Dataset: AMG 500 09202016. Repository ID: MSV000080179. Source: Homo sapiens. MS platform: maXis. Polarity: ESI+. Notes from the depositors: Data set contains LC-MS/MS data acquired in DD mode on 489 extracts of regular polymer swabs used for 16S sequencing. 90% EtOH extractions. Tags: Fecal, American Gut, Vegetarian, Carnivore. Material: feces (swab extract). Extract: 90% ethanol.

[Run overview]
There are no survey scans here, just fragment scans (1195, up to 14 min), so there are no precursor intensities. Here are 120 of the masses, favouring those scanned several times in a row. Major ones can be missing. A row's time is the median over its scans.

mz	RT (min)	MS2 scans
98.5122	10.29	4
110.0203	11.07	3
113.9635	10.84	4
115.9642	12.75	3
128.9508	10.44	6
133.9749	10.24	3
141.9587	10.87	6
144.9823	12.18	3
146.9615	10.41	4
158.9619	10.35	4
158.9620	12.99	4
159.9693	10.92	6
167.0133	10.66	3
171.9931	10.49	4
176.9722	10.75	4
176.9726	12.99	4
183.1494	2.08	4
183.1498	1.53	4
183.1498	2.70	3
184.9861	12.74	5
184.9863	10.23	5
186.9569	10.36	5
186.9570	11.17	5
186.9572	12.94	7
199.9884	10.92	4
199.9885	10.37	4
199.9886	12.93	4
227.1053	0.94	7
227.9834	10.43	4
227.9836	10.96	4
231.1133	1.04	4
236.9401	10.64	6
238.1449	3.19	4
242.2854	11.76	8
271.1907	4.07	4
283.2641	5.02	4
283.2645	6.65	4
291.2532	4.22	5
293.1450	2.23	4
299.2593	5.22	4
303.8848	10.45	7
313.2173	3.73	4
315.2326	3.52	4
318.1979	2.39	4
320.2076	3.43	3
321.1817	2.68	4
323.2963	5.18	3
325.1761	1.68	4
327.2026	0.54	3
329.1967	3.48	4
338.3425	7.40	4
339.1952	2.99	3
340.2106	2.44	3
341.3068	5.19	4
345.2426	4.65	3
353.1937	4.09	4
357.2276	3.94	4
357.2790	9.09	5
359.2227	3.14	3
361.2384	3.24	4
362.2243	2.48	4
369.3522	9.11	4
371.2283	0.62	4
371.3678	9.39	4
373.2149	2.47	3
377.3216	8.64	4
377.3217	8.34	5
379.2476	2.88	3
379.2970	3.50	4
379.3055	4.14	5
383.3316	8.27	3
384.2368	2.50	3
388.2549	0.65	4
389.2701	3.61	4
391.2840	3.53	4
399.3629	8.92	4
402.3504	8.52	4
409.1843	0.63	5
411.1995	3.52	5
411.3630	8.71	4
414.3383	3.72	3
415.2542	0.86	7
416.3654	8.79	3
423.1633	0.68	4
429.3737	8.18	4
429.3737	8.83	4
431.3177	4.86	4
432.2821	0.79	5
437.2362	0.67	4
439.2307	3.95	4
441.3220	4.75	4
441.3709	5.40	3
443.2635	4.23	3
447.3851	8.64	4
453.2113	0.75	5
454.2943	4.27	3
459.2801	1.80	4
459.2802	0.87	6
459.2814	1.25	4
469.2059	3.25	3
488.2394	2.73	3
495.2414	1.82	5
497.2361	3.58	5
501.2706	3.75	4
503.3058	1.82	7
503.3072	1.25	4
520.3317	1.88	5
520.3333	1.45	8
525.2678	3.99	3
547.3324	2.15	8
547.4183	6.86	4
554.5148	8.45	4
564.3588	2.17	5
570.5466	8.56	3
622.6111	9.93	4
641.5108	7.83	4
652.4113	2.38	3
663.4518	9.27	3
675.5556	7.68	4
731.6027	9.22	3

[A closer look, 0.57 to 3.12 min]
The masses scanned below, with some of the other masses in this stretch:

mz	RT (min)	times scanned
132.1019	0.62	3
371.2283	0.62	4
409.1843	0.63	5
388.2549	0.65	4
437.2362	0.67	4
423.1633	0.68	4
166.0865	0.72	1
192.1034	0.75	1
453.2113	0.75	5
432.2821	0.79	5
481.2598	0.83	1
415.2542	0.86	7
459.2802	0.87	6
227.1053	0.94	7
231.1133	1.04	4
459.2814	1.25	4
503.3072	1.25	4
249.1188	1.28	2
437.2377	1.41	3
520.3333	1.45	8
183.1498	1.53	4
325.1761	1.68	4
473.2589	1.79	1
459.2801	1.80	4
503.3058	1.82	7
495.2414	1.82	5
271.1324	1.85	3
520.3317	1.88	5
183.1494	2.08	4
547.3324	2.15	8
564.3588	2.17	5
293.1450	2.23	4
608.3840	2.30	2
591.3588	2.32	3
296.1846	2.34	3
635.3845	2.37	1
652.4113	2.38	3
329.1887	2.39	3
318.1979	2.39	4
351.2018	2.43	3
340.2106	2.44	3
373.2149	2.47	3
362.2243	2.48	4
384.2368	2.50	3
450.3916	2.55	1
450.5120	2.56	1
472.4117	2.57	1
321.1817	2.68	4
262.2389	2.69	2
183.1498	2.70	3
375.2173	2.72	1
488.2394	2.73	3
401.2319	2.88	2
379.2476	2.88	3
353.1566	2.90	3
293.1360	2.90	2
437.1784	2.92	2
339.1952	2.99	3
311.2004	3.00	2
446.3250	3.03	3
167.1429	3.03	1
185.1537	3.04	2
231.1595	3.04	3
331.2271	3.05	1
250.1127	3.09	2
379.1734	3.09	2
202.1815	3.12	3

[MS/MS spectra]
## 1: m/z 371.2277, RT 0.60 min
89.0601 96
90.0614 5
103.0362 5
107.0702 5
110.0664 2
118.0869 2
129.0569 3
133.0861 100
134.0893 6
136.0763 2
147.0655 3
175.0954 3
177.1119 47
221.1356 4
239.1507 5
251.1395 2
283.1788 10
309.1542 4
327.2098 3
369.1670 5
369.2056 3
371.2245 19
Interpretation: Composition C16H35O9+; not identified further. Class: Organooxygen compounds.
Peak formulas, by exact mass:
  m/z 89.0601 C4H9O2+
  m/z 107.0702 C4H11O3+
  m/z 133.0861 C6H13O3+
  m/z 177.1119 C8H17O4+
  m/z 239.1507 C10H23O6+
  m/z 371.2245 C16H35O9+ (precursor)

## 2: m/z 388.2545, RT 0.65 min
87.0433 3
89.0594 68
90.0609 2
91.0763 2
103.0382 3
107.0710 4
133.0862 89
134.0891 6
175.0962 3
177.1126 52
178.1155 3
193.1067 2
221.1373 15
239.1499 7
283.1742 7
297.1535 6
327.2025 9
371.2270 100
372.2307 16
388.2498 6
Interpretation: [M+NH4]+ of C16H34O9: Octaethylene glycol, OCCOCCOCCOCCOCCOCCOCCOCCO. Class: Organooxygen compounds.
Peak formulas, by exact mass:
  m/z 89.0594 C4H9O2+ from *CCOCCO
  m/z 133.0862 C6H13O3+ from *CCOCCOCCO
  m/z 177.1126 C8H17O4+ from *CCOCCOCCOCCO
  m/z 239.1499 C10H23O6+ from *OCCOCCOCCOCCOCCO
  m/z 283.1742 C12H27O7+ from *OCCOCCOCCOCCOCCOCCO
  m/z 327.2025 C14H31O8+ from *OCCOCCOCCOCCOCCOCCOCCO
  m/z 371.2270 C16H35O9+
  m/z 388.2498 C16H38NO9+ (precursor)
Candidates for C16H34O9 [M+NH4]+, with the chance of each:
  Octaethylene glycol, OCCOCCOCCOCCOCCOCCOCCOCCO (90%)
  not listed (10%)

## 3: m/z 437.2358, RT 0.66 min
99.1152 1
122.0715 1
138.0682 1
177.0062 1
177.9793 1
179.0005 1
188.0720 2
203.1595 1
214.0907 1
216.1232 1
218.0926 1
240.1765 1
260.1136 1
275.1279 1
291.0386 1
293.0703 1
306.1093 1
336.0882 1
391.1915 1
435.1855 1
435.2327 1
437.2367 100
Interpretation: Best ion formula, uncertain: C18H38NaO10+. This ion alone may not settle the call.

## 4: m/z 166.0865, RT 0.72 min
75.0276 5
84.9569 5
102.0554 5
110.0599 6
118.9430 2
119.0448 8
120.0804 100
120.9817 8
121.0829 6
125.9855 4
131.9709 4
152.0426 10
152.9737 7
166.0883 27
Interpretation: C9H12NO2+; most likely C9H11NO2 as [M+H]+. No structure assigned.
Peak formulas, by exact mass:
  m/z 102.0554 C4H8NO2+
  m/z 110.0599 C6H8NO+
  m/z 120.0804 C8H10N+
  m/z 166.0883 C9H12NO2+ (precursor)
Candidates for C9H11NO2 [M+H]+, with the chance of each:
  Phenylalanine, NC(Cc1ccccc1)C(=O)O (13%)
  not listed (87%)

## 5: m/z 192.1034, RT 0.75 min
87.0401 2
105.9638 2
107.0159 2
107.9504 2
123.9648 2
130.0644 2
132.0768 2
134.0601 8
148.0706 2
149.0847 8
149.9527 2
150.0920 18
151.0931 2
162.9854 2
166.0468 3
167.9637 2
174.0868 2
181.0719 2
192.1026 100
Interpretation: Composition C11H14NO2+; not identified further.
Peak formulas, by exact mass:
  m/z 130.0644 C9H8N+
  m/z 134.0601 C8H8NO+
  m/z 150.0920 C9H12NO+
  m/z 192.1026 C11H14NO2+ (precursor)

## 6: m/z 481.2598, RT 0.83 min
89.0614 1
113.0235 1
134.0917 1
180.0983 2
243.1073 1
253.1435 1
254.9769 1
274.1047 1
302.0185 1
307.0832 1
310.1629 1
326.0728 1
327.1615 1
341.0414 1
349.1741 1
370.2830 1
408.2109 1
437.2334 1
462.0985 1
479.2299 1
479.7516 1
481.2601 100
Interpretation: Composition C20H42NaO11+; not identified further. This ion alone may not settle the call.

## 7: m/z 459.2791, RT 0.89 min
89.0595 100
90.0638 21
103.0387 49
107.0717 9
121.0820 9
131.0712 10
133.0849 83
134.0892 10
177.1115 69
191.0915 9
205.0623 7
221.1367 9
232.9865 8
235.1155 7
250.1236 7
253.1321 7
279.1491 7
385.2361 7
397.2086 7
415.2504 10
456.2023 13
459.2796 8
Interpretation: Likely decaethylene glycol, OCCOCCOCCOCCOCCOCCOCCOCCOCCOCCO (C20H42O11, [M+H]+). Class: Organooxygen compounds.
Peak formulas, by exact mass:
  m/z 89.0595 C4H9O2+ from *CCOCCO
  m/z 103.0387 C4H7O3+
  m/z 107.0717 C4H11O3+ from *OCCOCCO
  m/z 131.0712 C6H11O3+
  m/z 133.0849 C6H13O3+ from *CCOCCOCCO
  m/z 177.1115 C8H17O4+ from *CCOCCOCCOCCO
  m/z 191.0915 C8H15O5+
  m/z 221.1367 C10H21O5+ from *CCOCCOCCOCCOCCO
  m/z 235.1155 C10H19O6+
  m/z 397.2086 C17H33O10+
  m/z 415.2504 C18H39O10+
  m/z 459.2796 C20H43O11+ (precursor)
Candidates for C20H42O11 [M+H]+, with the chance of each:
  decaethylene glycol, OCCOCCOCCOCCOCCOCCOCCOCCOCCOCCO (82%)
  not listed (18%)

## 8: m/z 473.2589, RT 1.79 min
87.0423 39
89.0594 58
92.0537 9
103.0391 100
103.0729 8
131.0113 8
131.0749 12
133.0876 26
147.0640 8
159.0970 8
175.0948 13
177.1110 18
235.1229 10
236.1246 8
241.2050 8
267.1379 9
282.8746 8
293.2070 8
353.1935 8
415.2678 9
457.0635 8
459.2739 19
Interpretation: Best ion formula, uncertain: C20H41O12+.
Peak formulas, by exact mass:
  m/z 89.0594 C4H9O2+
  m/z 103.0391 C4H7O3+
  m/z 133.0876 C6H13O3+
  m/z 147.0640 C6H11O4+
  m/z 175.0948 C8H15O4+
  m/z 177.1110 C8H17O4+
  m/z 353.1935 C19H29O6+

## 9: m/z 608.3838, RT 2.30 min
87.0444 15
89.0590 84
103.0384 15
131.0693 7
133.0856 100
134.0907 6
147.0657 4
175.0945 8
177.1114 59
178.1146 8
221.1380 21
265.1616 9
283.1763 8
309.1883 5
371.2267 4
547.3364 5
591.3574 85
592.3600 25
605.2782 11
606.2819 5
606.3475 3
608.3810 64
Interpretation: Composition C26H58NO14+; not identified further. Class: Organooxygen compounds.
Peak formulas, by exact mass:
  m/z 87.0444 C4H7O2+
  m/z 89.0590 C4H9O2+
  m/z 103.0384 C4H7O3+
  m/z 131.0693 C6H11O3+
  m/z 133.0856 C6H13O3+
  m/z 177.1114 C8H17O4+
  m/z 221.1380 C10H21O5+
  m/z 265.1616 C19H21O+
  m/z 283.1763 C12H27O7+
  m/z 547.3364 C24H51O13+
  m/z 591.3574 C26H55O14+
  m/z 608.3810 C26H58NO14+ (precursor)

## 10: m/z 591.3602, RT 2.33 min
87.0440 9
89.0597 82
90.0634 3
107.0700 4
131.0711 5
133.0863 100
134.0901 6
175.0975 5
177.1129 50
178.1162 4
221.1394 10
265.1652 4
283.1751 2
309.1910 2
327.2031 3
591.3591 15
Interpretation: HO-PEG13-OH, C26H54O14, [M+H]+, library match (level 2). SMILES OCCOCCOCCOCCOCCOCCOCCOCCOCCOCCOCCOCCOCCO.
Peak formulas, by exact mass:
  m/z 87.0440 C4H7O2+
  m/z 89.0597 C4H9O2+ from *CCOCCO
  m/z 131.0711 C6H11O3+
  m/z 133.0863 C6H13O3+ from *CCOCCOCCO
  m/z 175.0975 C8H15O4+
  m/z 177.1129 C8H17O4+ from *CCOCCOCCOCCO
  m/z 221.1394 C10H21O5+ from *CCOCCOCCOCCOCCO
  m/z 265.1652 C12H25O6+ from *CCOCCOCCOCCOCCOCCO
  m/z 591.3591 C26H55O14+ (precursor)

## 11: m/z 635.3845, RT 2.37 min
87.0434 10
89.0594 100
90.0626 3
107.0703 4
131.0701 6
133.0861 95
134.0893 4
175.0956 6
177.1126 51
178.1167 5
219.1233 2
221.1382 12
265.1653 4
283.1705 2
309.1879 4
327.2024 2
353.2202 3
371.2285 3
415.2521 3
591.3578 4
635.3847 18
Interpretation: Composition C28H59O15+; not identified further. Class: Organooxygen compounds.
Peak formulas, by exact mass:
  m/z 87.0434 C4H7O2+
  m/z 89.0594 C4H9O2+
  m/z 131.0701 C6H11O3+
  m/z 133.0861 C6H13O3+
  m/z 175.0956 C8H15O4+
  m/z 177.1126 C8H17O4+
  m/z 221.1382 C10H21O5+
  m/z 265.1653 C12H25O6+
  m/z 635.3847 C28H59O15+ (precursor)

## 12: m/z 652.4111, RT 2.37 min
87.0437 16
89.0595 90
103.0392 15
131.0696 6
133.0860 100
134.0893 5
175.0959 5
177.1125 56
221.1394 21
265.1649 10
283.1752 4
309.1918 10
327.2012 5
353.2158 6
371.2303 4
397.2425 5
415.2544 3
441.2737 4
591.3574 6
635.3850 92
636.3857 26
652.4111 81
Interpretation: Composition C28H62NO15+; not identified further. Class: Organooxygen compounds.
Peak formulas, by exact mass:
  m/z 87.0437 C4H7O2+
  m/z 89.0595 C4H9O2+
  m/z 103.0392 C4H7O3+
  m/z 131.0696 C6H11O3+
  m/z 133.0860 C6H13O3+
  m/z 175.0959 C8H15O4+
  m/z 177.1125 C8H17O4+
  m/z 221.1394 C10H21O5+
  m/z 265.1649 C12H25O6+
  m/z 283.1752 C12H27O7+
  m/z 309.1918 C14H29O7+
  m/z 327.2012 C14H31O8+
  m/z 353.2158 C16H33O8+
  m/z 371.2303 C16H35O9+
  m/z 591.3574 C26H55O14+
  m/z 635.3850 C28H59O15+
  m/z 652.4111 C28H62NO15+ (precursor)

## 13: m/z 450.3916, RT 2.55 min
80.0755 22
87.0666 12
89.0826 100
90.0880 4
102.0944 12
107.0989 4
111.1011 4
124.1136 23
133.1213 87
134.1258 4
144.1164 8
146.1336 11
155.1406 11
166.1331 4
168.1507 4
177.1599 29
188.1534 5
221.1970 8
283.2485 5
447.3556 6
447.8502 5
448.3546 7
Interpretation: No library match. Formula: undetermined. Small ions: 133.1213 C7H17O2+, 124.1136 C8H14N+.

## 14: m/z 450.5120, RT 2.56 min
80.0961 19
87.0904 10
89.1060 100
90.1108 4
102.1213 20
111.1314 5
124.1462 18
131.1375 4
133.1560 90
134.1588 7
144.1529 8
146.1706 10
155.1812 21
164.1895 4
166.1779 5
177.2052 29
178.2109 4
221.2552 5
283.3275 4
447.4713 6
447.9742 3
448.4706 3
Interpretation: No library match. Formula: undetermined. Small ions: 155.1812 C11H23+, 89.1060 C4H13N2+, 87.0904 C4H11N2+.

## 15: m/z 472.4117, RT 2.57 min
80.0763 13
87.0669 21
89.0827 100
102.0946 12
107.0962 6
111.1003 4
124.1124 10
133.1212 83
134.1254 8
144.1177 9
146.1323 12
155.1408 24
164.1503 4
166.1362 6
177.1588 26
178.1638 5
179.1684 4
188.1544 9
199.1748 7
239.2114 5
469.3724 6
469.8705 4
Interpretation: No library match. Candidate ion formulas, none certain: C31H54NO2+, score 0.22. Small ions: 133.1212 C7H17O2+.

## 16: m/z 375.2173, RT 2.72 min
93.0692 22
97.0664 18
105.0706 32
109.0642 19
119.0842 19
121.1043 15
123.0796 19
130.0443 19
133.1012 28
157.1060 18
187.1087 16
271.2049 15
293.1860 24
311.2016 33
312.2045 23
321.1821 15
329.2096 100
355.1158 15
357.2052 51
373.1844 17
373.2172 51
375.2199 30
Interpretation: Composition C22H31O5+; not identified further.
Peak formulas, by exact mass:
  m/z 93.0692 C7H9+
  m/z 97.0664 C6H9O+
  m/z 105.0706 C8H9+
  m/z 109.0642 C7H9O+
  m/z 119.0842 C9H11+
  m/z 123.0796 C8H11O+
  m/z 133.1012 C10H13+
  m/z 271.2049 C19H27O+
  m/z 311.2016 C21H27O2+
  m/z 321.1821 C22H25O2+
  m/z 329.2096 C21H29O3+
  m/z 357.2052 C22H29O4+

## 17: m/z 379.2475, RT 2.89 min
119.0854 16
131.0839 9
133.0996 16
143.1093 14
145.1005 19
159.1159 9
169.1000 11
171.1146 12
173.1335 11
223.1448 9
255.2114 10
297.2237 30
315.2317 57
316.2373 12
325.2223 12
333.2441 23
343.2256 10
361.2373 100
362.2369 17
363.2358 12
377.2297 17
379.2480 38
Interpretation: C22H35O5+; most likely C22H34O5 as [M+H]+. No structure assigned.
Peak formulas, by exact mass:
  m/z 119.0854 C9H11+
  m/z 131.0839 C10H11+
  m/z 133.0996 C10H13+
  m/z 145.1005 C11H13+
  m/z 159.1159 C12H15+
  m/z 169.1000 C13H13+
  m/z 173.1335 C13H17+
  m/z 255.2114 C19H27+
  m/z 297.2237 C21H29O+
  m/z 315.2317 C21H31O2+
  m/z 333.2441 C21H33O3+
  m/z 343.2256 C22H31O3+
  m/z 361.2373 C22H33O4+
  m/z 379.2480 C22H35O5+ (precursor)

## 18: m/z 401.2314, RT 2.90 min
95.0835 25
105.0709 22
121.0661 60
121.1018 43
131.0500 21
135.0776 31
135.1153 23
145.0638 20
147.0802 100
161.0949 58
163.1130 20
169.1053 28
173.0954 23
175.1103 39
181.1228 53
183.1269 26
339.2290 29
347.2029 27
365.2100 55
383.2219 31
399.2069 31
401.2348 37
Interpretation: Appears at about the same time as scan 17, and together they fit one molecule, C22H34O5, as [M+H]+ there and [M+Na]+ here. The ion is then C22H34NaO5+.
Peak formulas, by exact mass:
  m/z 105.0709 C8H9+
  m/z 121.0661 C8H9O+
  m/z 121.1018 C9H13+
  m/z 131.0500 C9H7O+
  m/z 135.0776 C7H12NaO+
  m/z 147.0802 C10H11O+
  m/z 163.1130 C11H15O+
  m/z 181.1228 C11H17O2+
  m/z 339.2290 C21H32NaO2+
  m/z 383.2219 C22H32NaO4+
  m/z 401.2348 C22H34NaO5+ (precursor)

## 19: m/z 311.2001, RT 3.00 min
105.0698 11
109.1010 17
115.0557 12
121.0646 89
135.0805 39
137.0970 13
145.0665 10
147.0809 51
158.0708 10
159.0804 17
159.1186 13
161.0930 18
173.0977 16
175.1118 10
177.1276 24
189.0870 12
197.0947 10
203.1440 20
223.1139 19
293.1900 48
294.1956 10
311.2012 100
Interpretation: Composition C21H27O2+; not identified further. Class: Steroids and steroid derivatives.
Peak formulas, by exact mass:
  m/z 105.0698 C8H9+
  m/z 109.1010 C8H13+
  m/z 115.0557 C9H7+
  m/z 121.0646 C8H9O+
  m/z 135.0805 C9H11O+
  m/z 137.0970 C9H13O+
  m/z 145.0665 C10H9O+
  m/z 147.0809 C10H11O+
  m/z 159.0804 C11H11O+
  m/z 159.1186 C12H15+
  m/z 173.0977 C12H13O+
  m/z 175.1118 C12H15O+
  m/z 177.1276 C12H17O+
  m/z 197.0947 C14H13O+
  m/z 203.1440 C14H19O+
  m/z 223.1139 C16H15O+
  m/z 293.1900 C21H25O+
  m/z 311.2012 C21H27O2+ (precursor)

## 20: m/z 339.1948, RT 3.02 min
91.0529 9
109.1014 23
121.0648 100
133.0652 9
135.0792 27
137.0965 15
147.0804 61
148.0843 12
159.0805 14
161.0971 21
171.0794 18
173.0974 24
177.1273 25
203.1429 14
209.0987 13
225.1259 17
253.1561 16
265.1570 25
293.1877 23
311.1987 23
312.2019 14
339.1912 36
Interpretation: Composition C22H27O3+; not identified further. Class: Steroids and steroid derivatives.
Peak formulas, by exact mass:
  m/z 91.0529 C7H7+
  m/z 109.1014 C8H13+
  m/z 121.0648 C8H9O+
  m/z 133.0652 C9H9O+
  m/z 135.0792 C9H11O+
  m/z 137.0965 C9H13O+
  m/z 147.0804 C10H11O+
  m/z 159.0805 C11H11O+
  m/z 161.0971 C11H13O+
  m/z 171.0794 C12H11O+
  m/z 173.0974 C12H13O+
  m/z 177.1273 C12H17O+
  m/z 203.1429 C14H19O+
  m/z 225.1259 C16H17O+
  m/z 265.1570 C19H21O+
  m/z 293.1877 C21H25O+
  m/z 311.1987 C21H27O2+

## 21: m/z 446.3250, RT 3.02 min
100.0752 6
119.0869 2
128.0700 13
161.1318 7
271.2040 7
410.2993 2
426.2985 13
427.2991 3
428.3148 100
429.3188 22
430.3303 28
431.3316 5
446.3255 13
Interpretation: Composition C27H44NO4+; not identified further. Class: Steroids and steroid derivatives.
Peak formulas, by exact mass:
  m/z 100.0752 C5H10NO+
  m/z 128.0700 C6H10NO2+
  m/z 161.1318 C12H17+
  m/z 271.2040 C19H27O+
  m/z 428.3148 C27H42NO3+
  m/z 446.3255 C27H44NO4+ (precursor)

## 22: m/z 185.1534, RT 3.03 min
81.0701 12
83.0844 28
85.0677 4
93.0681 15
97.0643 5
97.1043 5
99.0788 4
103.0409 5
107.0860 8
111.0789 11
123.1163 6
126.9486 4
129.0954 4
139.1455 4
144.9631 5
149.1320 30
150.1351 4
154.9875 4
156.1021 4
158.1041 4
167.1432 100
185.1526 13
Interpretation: Composition C11H21O2+; not identified further. Class: Lactones.
Peak formulas, by exact mass:
  m/z 81.0701 C6H9+
  m/z 83.0844 C6H11+
  m/z 97.0643 C6H9O+
  m/z 107.0860 C8H11+
  m/z 111.0789 C7H11O+
  m/z 123.1163 C9H15+
  m/z 149.1320 C11H17+
  m/z 167.1432 C11H19O+
  m/z 185.1526 C11H21O2+ (precursor)

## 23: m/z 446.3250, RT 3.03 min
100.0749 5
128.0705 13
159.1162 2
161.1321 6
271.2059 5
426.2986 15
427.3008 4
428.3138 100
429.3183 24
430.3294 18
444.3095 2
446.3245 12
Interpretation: Composition C27H44NO4+; not identified further. Class: Steroids and steroid derivatives.
Peak formulas, by exact mass:
  m/z 100.0749 C5H10NO+
  m/z 128.0705 C6H10NO2+
  m/z 161.1321 C12H17+
  m/z 271.2059 C19H27O+
  m/z 428.3138 C27H42NO3+
  m/z 446.3245 C27H44NO4+ (precursor)

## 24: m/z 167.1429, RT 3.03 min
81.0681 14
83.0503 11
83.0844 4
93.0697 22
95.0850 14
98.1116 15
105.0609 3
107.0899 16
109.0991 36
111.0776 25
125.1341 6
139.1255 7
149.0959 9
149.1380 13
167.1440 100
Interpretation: C11H19O+; most likely C11H18O as [M+H]+. No structure assigned.

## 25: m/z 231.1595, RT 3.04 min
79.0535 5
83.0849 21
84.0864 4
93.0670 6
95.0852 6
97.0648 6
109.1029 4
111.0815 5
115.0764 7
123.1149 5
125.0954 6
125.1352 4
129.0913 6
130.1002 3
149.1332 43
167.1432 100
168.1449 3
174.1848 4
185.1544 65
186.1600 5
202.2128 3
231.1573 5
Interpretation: C12H23O4+; most likely C12H22O4 as [M+H]+. No structure assigned.
Peak formulas, by exact mass:
  m/z 79.0535 C6H7+
  m/z 83.0849 C6H11+
  m/z 95.0852 C7H11+
  m/z 97.0648 C6H9O+
  m/z 111.0815 C7H11O+
  m/z 115.0764 C6H11O2+
  m/z 125.0954 C8H13O+
  m/z 129.0913 C7H13O2+
  m/z 149.1332 C11H17+
  m/z 167.1432 C11H19O+
  m/z 185.1544 C11H21O2+
  m/z 231.1573 C12H23O4+ (precursor)

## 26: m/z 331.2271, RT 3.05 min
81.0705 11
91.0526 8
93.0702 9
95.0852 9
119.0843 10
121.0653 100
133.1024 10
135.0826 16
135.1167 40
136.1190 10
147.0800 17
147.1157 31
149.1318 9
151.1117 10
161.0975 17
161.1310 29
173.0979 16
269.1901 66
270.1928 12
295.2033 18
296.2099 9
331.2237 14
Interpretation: C21H31O3+; most likely C21H30O3 as [M+H]+. No structure assigned. Class: Steroids and steroid derivatives.
Peak formulas, by exact mass:
  m/z 81.0705 C6H9+
  m/z 91.0526 C7H7+
  m/z 93.0702 C7H9+
  m/z 95.0852 C7H11+
  m/z 119.0843 C9H11+
  m/z 121.0653 C8H9O+
  m/z 133.1024 C10H13+
  m/z 135.1167 C10H15+
  m/z 147.0800 C10H11O+
  m/z 147.1157 C11H15+
  m/z 149.1318 C11H17+
  m/z 151.1117 C10H15O+
  m/z 161.0975 C11H13O+
  m/z 161.1310 C12H17+
  m/z 173.0979 C12H13O+
  m/z 269.1901 C19H25O+
  m/z 295.2033 C21H27O+
Candidates for C21H30O3 [M+H]+, with the chance of each:
  COc1ccc2c(c1)CCC1C2CCC2(C)C1CCC2(O)C(C)O (5%)
  CC(O)C1(O)CCC2C3CCC4=CC(=O)C=CC4(C)C3CCC21C (in silico) (5%)
  CC(O)(O)C1CCC2C3CCC4=CC(=O)C=CC4(C)C3CCC21C (3%)
  not listed (87%)

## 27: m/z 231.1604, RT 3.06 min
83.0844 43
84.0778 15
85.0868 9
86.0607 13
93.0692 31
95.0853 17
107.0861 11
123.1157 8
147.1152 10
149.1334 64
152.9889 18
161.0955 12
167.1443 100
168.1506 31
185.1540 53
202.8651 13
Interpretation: C12H23O4+; most likely C12H22O4 as [M+H]+. No structure assigned. Class: Fatty Acyls.
Peak formulas, by exact mass:
  m/z 83.0844 C6H11+
  m/z 93.0692 C7H9+
  m/z 95.0853 C7H11+
  m/z 107.0861 C8H11+
  m/z 123.1157 C9H15+
  m/z 149.1334 C11H17+
  m/z 161.0955 C11H13O+
  m/z 167.1443 C11H19O+
  m/z 185.1540 C11H21O2+

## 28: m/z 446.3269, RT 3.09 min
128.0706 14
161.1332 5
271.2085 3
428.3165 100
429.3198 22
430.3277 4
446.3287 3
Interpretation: Composition C27H44NO4+; not identified further. Class: Steroids and steroid derivatives.
Peak formulas, by exact mass:
  m/z 128.0706 C6H10NO2+
  m/z 161.1332 C12H17+
  m/z 428.3165 C27H42NO3+
  m/z 446.3287 C27H44NO4+ (precursor)

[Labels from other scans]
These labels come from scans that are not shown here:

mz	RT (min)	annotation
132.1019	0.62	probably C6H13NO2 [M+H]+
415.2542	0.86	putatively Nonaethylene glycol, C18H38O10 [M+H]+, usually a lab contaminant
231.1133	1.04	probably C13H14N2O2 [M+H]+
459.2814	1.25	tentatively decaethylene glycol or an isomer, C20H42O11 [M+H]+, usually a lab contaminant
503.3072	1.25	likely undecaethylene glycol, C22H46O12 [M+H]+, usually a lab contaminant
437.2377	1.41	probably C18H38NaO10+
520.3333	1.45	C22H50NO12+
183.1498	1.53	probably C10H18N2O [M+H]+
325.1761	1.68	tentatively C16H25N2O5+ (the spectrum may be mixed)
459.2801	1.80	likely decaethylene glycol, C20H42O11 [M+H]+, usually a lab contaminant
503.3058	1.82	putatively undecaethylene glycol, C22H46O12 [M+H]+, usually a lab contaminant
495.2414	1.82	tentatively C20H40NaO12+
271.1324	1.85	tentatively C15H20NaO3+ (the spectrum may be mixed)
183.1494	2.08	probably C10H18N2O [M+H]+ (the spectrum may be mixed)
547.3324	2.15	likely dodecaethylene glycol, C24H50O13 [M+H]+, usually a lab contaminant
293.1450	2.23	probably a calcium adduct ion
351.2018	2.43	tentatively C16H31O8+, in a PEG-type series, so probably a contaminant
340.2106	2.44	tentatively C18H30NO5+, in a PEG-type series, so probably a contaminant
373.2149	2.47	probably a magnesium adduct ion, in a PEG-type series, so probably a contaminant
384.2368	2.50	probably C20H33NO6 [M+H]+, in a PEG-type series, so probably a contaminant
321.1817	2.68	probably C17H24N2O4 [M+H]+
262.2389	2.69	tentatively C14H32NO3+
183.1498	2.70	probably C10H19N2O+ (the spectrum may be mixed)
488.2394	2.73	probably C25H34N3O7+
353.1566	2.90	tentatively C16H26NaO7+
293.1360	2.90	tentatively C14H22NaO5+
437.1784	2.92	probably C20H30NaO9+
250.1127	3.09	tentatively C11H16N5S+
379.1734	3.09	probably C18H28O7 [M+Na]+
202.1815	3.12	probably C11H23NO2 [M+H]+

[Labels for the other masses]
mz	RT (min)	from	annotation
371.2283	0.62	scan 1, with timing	probably [M+H]+ of the molecule that gives 388.2549 (Octaethylene glycol), usually a lab contaminant
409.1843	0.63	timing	probably [M+K]+ of the molecule that gives 388.2549 (Octaethylene glycol), usually a lab contaminant
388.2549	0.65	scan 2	Octaethylene glycol, C16H34O9 [M+NH4]+, usually a lab contaminant
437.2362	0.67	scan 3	tentatively C18H38NaO10+
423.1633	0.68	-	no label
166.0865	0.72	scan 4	probably C9H11NO2 [M+H]+
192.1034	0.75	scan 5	C11H14NO2+
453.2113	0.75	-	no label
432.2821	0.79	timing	probably [M+NH4]+ of the molecule that gives 415.2542 (putatively Nonaethylene glycol), usually a lab contaminant
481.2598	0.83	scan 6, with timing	probably [M+Na]+ of the molecule that gives 459.2802 (likely decaethylene glycol), usually a lab contaminant
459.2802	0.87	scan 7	likely decaethylene glycol, C20H42O11 [M+H]+, usually a lab contaminant
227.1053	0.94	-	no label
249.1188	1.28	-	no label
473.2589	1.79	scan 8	tentatively C20H41O12+
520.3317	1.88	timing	probably [M+NH4]+ of the molecule that gives 503.3058 (putatively undecaethylene glycol), usually a lab contaminant
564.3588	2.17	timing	probably [M+NH4]+ of the molecule that gives 547.3324 (likely dodecaethylene glycol), usually a lab contaminant
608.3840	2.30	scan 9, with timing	probably [M+NH4]+ of the molecule that gives 591.3588 (putatively HO-PEG13-OH), usually a lab contaminant
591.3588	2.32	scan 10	putatively HO-PEG13-OH, C26H54O14 [M+H]+, usually a lab contaminant
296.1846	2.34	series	likely an ethoxylated polymer, in a series with steps of C2H4O
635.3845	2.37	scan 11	C28H59O15+, in a PEG-type series, so probably a contaminant
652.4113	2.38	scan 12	C28H62NO15+, in a PEG-type series, so probably a contaminant
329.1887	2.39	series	likely an ethoxylated polymer, in a series with steps of C2H4O
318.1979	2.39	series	likely an ethoxylated polymer, in a series with steps of C2H4O
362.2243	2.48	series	likely an ethoxylated polymer, in a series with steps of C2H4O
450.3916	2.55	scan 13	no label
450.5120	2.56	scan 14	no label
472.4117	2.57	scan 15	no label
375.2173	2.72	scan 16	C22H31O5+
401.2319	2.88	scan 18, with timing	probably [M+Na]+ of the molecule that gives 379.2476 (C22H34O5)
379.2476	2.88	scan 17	probably C22H34O5 [M+H]+
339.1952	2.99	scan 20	C22H27O3+
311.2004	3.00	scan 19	C21H27O2+
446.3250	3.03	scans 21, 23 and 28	C27H44NO4+
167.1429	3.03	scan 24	probably C11H18O [M+H]+
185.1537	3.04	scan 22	C11H21O2+
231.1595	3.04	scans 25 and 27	probably C12H22O4 [M+H]+
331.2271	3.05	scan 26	probably C21H30O3 [M+H]+

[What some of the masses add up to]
- At 0.65 min, 3 masses probably come from one molecule, Octaethylene glycol (C16H34O9), usually a lab contaminant: 388.2549 [M+NH4]+, 371.2283 [M+H]+ and 409.1843 [M+K]+.
- At 0.86 min, 2 masses probably come from one molecule, putatively Nonaethylene glycol (C18H38O10), usually a lab contaminant: 415.2542 [M+H]+ and 432.2821 [M+NH4]+.
- At 0.87 min, 2 masses probably come from one molecule, likely decaethylene glycol (C20H42O11), usually a lab contaminant: 459.2802 [M+H]+ and 481.2598 [M+Na]+.
- At 1.82 min, 2 masses probably come from one molecule, putatively undecaethylene glycol (C22H46O12), usually a lab contaminant: 503.3058 [M+H]+ and 520.3317 [M+NH4]+.
- At 2.15 min, 2 masses probably come from one molecule, likely dodecaethylene glycol (C24H50O13), usually a lab contaminant: 547.3324 [M+H]+ and 564.3588 [M+NH4]+.
- At 2.32 min, 2 masses probably come from one molecule, putatively HO-PEG13-OH (C26H54O14), usually a lab contaminant: 591.3588 [M+H]+ and 608.3840 [M+NH4]+.
- At 2.88 min, 2 masses probably come from one molecule, C22H34O5: 379.2476 [M+H]+ and 401.2319 [M+Na]+.